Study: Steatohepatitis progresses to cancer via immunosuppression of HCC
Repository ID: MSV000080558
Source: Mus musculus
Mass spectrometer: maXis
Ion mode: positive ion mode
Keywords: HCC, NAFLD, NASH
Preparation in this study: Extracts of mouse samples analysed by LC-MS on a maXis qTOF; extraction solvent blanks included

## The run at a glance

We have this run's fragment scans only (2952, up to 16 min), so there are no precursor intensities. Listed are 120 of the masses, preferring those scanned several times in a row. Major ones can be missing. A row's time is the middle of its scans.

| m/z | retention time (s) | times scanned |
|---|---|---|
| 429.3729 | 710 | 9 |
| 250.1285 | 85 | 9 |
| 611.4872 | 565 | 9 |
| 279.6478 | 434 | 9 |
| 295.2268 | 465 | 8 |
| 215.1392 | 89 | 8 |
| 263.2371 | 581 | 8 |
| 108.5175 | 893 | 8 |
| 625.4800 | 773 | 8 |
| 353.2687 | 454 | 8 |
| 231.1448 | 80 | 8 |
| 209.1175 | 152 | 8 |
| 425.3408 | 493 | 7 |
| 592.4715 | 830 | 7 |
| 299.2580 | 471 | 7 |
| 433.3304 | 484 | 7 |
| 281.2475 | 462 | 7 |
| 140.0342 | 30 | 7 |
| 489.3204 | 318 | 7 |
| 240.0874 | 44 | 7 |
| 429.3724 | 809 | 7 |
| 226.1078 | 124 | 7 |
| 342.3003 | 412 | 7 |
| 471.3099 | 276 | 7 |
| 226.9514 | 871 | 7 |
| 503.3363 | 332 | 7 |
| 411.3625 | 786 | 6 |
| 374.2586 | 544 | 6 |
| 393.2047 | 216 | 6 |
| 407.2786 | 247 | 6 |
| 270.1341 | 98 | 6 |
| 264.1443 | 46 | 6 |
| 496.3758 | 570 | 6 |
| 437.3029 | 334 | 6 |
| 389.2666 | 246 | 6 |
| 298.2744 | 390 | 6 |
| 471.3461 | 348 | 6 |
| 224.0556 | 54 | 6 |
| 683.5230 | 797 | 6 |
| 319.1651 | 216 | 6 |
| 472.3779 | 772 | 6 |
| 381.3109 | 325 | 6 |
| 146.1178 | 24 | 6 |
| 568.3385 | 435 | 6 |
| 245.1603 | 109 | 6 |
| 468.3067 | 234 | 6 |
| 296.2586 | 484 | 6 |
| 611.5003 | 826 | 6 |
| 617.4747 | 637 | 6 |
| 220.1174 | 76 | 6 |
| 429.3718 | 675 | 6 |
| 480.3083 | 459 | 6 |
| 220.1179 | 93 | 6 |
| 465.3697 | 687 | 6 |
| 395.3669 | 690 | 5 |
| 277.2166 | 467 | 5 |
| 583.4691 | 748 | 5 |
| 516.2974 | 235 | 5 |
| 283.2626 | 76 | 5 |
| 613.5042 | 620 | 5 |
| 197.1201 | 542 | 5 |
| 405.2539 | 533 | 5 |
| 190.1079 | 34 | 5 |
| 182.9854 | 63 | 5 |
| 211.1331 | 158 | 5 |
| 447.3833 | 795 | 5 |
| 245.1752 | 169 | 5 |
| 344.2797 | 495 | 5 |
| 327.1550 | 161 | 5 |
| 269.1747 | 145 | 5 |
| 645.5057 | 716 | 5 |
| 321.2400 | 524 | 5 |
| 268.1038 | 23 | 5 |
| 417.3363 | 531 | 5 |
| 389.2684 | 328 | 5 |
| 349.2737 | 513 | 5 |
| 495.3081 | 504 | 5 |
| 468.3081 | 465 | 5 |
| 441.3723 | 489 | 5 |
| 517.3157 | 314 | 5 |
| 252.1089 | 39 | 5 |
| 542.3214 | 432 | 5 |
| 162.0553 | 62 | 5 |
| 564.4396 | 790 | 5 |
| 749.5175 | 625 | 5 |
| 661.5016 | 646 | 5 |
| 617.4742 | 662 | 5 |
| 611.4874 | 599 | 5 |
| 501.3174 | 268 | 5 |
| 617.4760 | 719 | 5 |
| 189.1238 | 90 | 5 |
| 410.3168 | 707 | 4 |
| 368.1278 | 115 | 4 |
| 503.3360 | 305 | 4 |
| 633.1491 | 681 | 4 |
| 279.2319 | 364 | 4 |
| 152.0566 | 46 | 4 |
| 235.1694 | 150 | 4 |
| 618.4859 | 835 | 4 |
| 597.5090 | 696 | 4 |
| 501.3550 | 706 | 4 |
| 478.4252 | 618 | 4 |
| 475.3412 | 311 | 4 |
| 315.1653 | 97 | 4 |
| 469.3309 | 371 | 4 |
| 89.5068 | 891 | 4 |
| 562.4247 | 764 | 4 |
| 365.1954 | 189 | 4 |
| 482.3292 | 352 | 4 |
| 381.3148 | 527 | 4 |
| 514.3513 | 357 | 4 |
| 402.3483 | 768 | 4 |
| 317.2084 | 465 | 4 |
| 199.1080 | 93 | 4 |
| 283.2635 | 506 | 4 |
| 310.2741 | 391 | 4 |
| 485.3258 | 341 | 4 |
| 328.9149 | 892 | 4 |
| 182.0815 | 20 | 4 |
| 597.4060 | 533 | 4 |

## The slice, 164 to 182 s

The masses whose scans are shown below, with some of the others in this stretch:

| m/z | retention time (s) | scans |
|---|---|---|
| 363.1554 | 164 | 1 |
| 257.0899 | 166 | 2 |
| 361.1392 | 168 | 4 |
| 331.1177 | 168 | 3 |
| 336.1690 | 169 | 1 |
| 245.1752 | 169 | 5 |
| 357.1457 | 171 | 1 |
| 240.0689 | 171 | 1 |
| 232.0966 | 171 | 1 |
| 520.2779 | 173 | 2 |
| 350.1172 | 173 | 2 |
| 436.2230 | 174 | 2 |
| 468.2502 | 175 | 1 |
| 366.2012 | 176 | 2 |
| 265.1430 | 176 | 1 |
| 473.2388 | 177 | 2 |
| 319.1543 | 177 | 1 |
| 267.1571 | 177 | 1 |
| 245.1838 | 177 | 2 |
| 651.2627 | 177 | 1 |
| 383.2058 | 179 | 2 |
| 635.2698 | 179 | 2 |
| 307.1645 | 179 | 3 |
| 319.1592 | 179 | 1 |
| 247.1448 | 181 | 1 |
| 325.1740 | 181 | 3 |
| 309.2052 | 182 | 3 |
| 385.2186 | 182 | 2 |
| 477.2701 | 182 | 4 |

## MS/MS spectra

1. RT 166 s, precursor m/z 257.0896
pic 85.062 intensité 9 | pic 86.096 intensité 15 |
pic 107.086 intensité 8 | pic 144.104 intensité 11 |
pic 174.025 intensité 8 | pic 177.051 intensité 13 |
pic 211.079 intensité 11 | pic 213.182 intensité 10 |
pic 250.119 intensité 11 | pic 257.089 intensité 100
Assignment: Ion formula C12H14N2NaO3+; adduct and structure open. This ion alone may not settle the call.

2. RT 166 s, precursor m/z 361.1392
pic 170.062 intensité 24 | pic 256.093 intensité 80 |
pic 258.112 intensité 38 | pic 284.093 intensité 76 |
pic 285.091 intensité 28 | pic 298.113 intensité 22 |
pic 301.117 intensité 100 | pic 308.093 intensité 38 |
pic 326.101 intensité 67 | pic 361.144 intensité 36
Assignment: Ion formula probably C18H21N2O6+.
Peak assignments:
256.093 C12H16O6+•
258.112 C15H16NO3+
284.093 C16H14NO4+
301.117 C16H17N2O4+
308.093 C18H14NO4+
326.101 C18H16NO5+

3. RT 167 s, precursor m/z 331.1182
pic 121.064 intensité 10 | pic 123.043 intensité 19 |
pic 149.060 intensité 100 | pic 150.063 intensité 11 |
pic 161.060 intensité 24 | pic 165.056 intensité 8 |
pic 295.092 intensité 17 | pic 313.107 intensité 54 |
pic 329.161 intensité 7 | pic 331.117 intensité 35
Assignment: Ion formula C18H19O6+; adduct and structure open. This scan alone may not settle the call.
Peak assignments:
121.064 C8H9O+
149.060 C9H9O2+
161.060 C10H9O2+
313.107 C18H17O5+
331.117 C18H19O6+ (precursor)

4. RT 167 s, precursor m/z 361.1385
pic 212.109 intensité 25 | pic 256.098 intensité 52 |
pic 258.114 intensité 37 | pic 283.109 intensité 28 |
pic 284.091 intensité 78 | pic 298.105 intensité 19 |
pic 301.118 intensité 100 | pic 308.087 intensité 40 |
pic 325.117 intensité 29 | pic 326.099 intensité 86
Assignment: Ion formula probably C18H21N2O6+. This scan alone may not settle the call.

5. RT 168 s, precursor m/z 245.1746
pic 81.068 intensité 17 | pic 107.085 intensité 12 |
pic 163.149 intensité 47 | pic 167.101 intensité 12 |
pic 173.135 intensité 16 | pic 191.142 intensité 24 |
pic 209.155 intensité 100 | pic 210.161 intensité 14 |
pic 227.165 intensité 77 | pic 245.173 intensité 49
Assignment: Ion formula C13H25O4+; adduct and structure open.

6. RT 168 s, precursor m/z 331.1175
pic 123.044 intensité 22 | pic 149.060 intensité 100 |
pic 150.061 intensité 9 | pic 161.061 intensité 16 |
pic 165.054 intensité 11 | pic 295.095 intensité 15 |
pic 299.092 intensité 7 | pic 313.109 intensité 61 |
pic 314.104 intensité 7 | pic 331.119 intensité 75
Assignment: Ion formula C18H19O6+; adduct and structure open. This scan alone may not settle the call.
Peak assignments:
123.044 C7H7O2+
149.060 C9H9O2+
165.054 C9H9O3+
295.095 C18H15O4+
299.092 C17H15O5+
331.119 C18H19O6+ (precursor)

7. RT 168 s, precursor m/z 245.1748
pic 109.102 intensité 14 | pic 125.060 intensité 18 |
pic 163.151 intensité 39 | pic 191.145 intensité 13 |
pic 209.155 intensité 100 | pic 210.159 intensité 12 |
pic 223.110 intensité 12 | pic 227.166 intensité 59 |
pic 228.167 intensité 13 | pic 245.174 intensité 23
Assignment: Ion formula probably C13H25O4+.

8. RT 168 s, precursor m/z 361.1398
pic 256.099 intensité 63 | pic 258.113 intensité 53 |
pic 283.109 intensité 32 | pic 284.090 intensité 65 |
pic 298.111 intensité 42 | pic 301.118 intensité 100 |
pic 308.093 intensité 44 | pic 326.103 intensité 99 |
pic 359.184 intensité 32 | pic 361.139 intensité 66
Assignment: Ion formula probably C18H21N2O6+.

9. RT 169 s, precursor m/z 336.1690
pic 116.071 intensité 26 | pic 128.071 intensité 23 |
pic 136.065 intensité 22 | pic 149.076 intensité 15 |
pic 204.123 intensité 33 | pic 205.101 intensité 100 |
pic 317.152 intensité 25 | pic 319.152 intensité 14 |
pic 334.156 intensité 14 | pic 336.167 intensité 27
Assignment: Fragments with one fitting formula: 128.071 C6H10NO2+, 116.071 C5H10NO2+.

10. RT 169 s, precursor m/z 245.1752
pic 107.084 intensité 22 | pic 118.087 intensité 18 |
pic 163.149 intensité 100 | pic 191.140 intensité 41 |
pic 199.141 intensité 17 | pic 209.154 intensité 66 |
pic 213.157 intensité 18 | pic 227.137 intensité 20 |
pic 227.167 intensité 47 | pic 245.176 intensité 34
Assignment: Ion formula probably C13H25O4+.

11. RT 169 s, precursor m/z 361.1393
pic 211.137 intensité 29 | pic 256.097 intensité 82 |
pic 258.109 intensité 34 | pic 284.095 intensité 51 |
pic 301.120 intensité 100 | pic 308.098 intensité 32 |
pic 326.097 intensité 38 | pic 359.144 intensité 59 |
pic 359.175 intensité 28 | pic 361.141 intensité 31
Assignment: Ion formula probably C18H21N2O6+. This scan alone may not settle the call.

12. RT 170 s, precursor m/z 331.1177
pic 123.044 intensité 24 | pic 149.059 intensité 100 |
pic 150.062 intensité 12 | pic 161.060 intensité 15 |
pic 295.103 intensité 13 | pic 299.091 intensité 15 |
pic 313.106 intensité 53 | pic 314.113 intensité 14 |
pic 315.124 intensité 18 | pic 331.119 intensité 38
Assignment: Likely formula C18H18O6 ([M+H]+, ion C18H19O6+).
Peak assignments:
123.044 C7H7O2+
149.059 C9H9O2+
161.060 C10H9O2+
299.091 C17H15O5+
313.106 C18H17O5+
314.113 C18H18O5+•
331.119 C18H19O6+ (precursor)

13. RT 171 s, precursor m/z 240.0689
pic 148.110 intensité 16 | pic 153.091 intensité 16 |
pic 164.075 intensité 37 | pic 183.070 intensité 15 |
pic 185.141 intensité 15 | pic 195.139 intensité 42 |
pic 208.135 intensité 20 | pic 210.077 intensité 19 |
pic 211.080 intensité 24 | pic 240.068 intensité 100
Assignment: Fragments with one fitting formula: 153.091 C9H13O2+.

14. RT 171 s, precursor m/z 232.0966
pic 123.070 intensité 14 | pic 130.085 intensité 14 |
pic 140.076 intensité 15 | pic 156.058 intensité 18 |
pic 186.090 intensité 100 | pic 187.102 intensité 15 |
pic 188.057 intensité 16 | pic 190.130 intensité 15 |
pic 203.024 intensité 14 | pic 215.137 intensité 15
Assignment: Ion formula probably C13H14NO3+. Some main peaks are unassigned, so the spectrum may be mixed.

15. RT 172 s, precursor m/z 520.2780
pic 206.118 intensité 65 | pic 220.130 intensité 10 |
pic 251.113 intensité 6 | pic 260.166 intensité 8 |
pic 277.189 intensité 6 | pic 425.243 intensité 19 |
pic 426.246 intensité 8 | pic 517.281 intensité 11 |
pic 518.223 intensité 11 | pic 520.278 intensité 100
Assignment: No confident match or formula.

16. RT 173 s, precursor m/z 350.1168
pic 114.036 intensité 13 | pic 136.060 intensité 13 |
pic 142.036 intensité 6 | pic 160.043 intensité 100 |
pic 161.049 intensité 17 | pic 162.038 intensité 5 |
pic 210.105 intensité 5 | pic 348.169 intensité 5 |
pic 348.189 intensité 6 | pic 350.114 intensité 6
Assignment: [M+H]+ of C16H19N3O4S; a weak lead is Ampicillin, CC1(C)SC2C(NC(=O)C(N)c3ccccc3)C(=O)N2C1C(=O)O or something close to it.
Peak assignments:
136.060 C4H10NO4+
160.043 C6H10NO2S+
210.105 C10H16N3S+
350.114 C16H20N3O4S+ (precursor)

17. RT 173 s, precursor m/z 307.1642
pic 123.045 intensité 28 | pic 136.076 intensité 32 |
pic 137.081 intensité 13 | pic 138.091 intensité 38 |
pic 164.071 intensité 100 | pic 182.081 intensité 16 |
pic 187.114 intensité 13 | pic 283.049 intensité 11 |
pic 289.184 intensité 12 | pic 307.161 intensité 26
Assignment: Ion formula probably C16H23N2O4+. This scan alone may not settle the call.
Peak assignments:
123.045 C7H7O2+
136.076 C8H10NO+
138.091 C8H12NO+
164.071 C9H10NO2+
182.081 C9H12NO3+

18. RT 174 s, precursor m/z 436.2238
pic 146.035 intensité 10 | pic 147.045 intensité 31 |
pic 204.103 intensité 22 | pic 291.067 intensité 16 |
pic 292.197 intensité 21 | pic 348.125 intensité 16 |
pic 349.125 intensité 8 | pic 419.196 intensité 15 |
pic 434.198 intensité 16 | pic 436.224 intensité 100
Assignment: Ion formula probably C25H30N3O4+. This scan alone may not settle the call.

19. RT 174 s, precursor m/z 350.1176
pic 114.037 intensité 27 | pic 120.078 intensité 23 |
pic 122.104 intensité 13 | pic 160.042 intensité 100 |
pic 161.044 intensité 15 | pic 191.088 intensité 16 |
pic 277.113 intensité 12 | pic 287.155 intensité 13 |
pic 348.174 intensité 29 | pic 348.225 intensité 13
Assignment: [M+H]+ of C16H19N3O4S; a weak lead is Ampicillin, CC1(C)SC2C(NC(=O)C(N)c3ccccc3)C(=O)N2C1C(=O)O or something close to it.
Peak assignments:
114.037 C5H8NS+
160.042 C6H10NO2S+
191.088 C12H15S+
277.113 C15H19NO2S+•

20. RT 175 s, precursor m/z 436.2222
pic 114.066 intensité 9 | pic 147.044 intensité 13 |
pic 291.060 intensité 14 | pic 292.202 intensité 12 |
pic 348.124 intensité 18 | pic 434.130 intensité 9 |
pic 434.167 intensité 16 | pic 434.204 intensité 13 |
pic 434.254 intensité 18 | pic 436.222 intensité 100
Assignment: Ion formula probably C25H30N3O4+. This scan alone may not settle the call.

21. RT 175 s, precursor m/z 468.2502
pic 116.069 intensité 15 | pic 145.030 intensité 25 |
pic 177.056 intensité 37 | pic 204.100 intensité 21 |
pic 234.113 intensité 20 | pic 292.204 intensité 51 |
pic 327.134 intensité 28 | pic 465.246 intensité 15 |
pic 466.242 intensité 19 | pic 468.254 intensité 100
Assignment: No annotation.

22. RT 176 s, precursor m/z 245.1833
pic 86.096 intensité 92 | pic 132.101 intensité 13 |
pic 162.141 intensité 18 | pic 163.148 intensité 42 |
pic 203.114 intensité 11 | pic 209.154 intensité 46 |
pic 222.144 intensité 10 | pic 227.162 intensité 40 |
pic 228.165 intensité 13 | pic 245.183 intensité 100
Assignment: Unknown.

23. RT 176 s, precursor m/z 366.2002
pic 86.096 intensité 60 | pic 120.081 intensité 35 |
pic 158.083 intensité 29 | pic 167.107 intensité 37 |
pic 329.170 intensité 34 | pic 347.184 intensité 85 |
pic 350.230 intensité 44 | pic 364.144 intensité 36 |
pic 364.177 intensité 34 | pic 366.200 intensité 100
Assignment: Fragments with one fitting formula: 167.107 C10H15O2+, 120.081 C8H10N+, 86.096 C5H12N+. Commonly read as 120.081 (phenylalanine immonium), 86.096 (leucine or isoleucine immonium), though other structures fit.

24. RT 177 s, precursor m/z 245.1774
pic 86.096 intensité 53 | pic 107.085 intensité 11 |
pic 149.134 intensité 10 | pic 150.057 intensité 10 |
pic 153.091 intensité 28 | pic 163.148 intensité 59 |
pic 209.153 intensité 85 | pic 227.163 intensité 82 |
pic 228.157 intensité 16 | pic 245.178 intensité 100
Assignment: Fragments with one fitting formula: 86.096 C5H12N+. Commonly read as 86.096 (leucine or isoleucine immonium), though other structures fit.

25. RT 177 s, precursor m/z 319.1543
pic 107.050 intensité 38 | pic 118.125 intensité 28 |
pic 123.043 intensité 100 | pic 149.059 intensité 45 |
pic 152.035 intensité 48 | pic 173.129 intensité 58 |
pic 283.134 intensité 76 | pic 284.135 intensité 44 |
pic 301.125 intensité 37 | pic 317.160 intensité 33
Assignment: Likely formula C18H22O5 ([M+H]+, ion C18H23O5+).

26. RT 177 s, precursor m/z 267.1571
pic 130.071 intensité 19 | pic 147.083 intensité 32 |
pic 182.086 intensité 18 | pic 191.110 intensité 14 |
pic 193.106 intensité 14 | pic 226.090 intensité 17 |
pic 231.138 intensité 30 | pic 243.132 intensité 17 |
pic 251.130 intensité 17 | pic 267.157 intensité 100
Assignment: Ion formula probably C13H24NaO4+. This ion alone may not settle the call. Some main peaks are unassigned, so the spectrum may be mixed.

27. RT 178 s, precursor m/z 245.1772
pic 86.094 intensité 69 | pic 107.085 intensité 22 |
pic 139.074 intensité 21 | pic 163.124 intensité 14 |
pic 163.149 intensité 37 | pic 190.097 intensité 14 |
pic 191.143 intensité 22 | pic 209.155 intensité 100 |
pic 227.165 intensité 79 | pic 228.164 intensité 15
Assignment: Precursor loses 2 H2O to 209.155.

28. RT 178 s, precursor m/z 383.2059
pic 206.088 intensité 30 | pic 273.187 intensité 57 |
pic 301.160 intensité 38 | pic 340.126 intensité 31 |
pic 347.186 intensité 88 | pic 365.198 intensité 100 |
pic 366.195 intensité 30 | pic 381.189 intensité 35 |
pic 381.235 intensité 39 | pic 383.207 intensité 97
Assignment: No confident match or formula.

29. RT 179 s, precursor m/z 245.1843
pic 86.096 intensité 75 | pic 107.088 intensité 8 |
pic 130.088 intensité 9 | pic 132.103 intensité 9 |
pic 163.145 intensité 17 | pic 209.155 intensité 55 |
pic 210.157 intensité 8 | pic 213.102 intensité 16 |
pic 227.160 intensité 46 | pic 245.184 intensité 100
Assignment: Fragments with one fitting formula: 86.096 C5H12N+. Commonly read as 86.096 (leucine or isoleucine immonium), though other structures fit.

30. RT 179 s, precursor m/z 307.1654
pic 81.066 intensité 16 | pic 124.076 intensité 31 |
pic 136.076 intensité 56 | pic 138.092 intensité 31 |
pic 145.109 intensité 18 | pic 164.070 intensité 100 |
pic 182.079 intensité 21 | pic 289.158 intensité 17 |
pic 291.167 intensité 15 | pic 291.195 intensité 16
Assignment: Ion formula probably C16H23N2O4+.
Peak assignments:
124.076 C7H10NO+
136.076 C8H10NO+
138.092 C8H12NO+
164.070 C9H10NO2+

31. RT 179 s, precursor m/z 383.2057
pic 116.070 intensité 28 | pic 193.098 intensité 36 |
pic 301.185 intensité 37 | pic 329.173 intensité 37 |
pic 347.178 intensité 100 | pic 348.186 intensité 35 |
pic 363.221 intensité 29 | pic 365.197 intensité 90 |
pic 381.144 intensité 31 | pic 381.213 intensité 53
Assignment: Precursor loses 3 H2O to 329.173.

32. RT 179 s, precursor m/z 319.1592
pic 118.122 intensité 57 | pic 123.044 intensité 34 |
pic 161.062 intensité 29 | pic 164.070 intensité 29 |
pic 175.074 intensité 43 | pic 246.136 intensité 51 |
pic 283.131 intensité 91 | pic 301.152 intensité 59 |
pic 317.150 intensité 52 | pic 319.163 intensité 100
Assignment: Fragments with one fitting formula: 118.122 C6H16NO+.

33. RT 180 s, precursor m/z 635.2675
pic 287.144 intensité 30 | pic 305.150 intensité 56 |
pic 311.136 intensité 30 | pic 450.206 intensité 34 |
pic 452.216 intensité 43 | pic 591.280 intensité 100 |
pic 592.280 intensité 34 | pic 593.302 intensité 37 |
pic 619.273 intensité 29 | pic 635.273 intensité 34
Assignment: Ion formula probably C30H44NaO13+.

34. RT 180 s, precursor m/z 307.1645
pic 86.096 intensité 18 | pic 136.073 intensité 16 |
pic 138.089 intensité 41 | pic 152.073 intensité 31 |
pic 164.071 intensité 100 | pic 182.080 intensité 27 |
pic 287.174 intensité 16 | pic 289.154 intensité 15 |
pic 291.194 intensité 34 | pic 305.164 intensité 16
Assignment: Ion formula probably C16H23N2O4+. This scan alone may not settle the call.

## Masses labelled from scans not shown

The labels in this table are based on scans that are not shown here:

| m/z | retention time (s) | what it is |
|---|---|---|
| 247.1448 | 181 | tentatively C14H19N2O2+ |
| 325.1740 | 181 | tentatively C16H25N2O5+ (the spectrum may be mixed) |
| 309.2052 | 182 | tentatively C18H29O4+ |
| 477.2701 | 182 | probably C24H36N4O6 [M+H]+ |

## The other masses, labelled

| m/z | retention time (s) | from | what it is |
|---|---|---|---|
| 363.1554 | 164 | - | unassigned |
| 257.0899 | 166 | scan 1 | probably C12H14N2NaO3+ |
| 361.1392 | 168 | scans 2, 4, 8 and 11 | tentatively C18H21N2O6+ |
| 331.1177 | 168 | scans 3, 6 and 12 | probably C18H18O6 [M+H]+ |
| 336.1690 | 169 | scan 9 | unassigned |
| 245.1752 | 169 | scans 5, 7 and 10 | probably C13H25O4+ |
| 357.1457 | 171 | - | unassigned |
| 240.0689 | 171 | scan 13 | unassigned |
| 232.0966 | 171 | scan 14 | tentatively C13H14NO3+ (the spectrum may be mixed) |
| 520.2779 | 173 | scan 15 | unassigned |
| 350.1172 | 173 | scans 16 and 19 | tentatively Ampicillin or an isomer, C16H19N3O4S [M+H]+ |
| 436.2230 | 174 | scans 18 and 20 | tentatively C25H30N3O4+ |
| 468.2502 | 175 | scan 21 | unassigned |
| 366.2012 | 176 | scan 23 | unassigned |
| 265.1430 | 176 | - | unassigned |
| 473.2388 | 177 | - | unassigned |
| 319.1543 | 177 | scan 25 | probably C18H22O5 [M+H]+ |
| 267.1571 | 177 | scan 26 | tentatively C13H24NaO4+ (the spectrum may be mixed) |
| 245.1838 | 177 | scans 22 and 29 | unassigned |
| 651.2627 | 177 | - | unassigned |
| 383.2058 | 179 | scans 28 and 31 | unassigned |
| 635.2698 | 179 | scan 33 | tentatively C30H44NaO13+ |
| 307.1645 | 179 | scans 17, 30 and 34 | tentatively C16H23N2O4+ |
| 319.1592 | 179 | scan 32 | unassigned |
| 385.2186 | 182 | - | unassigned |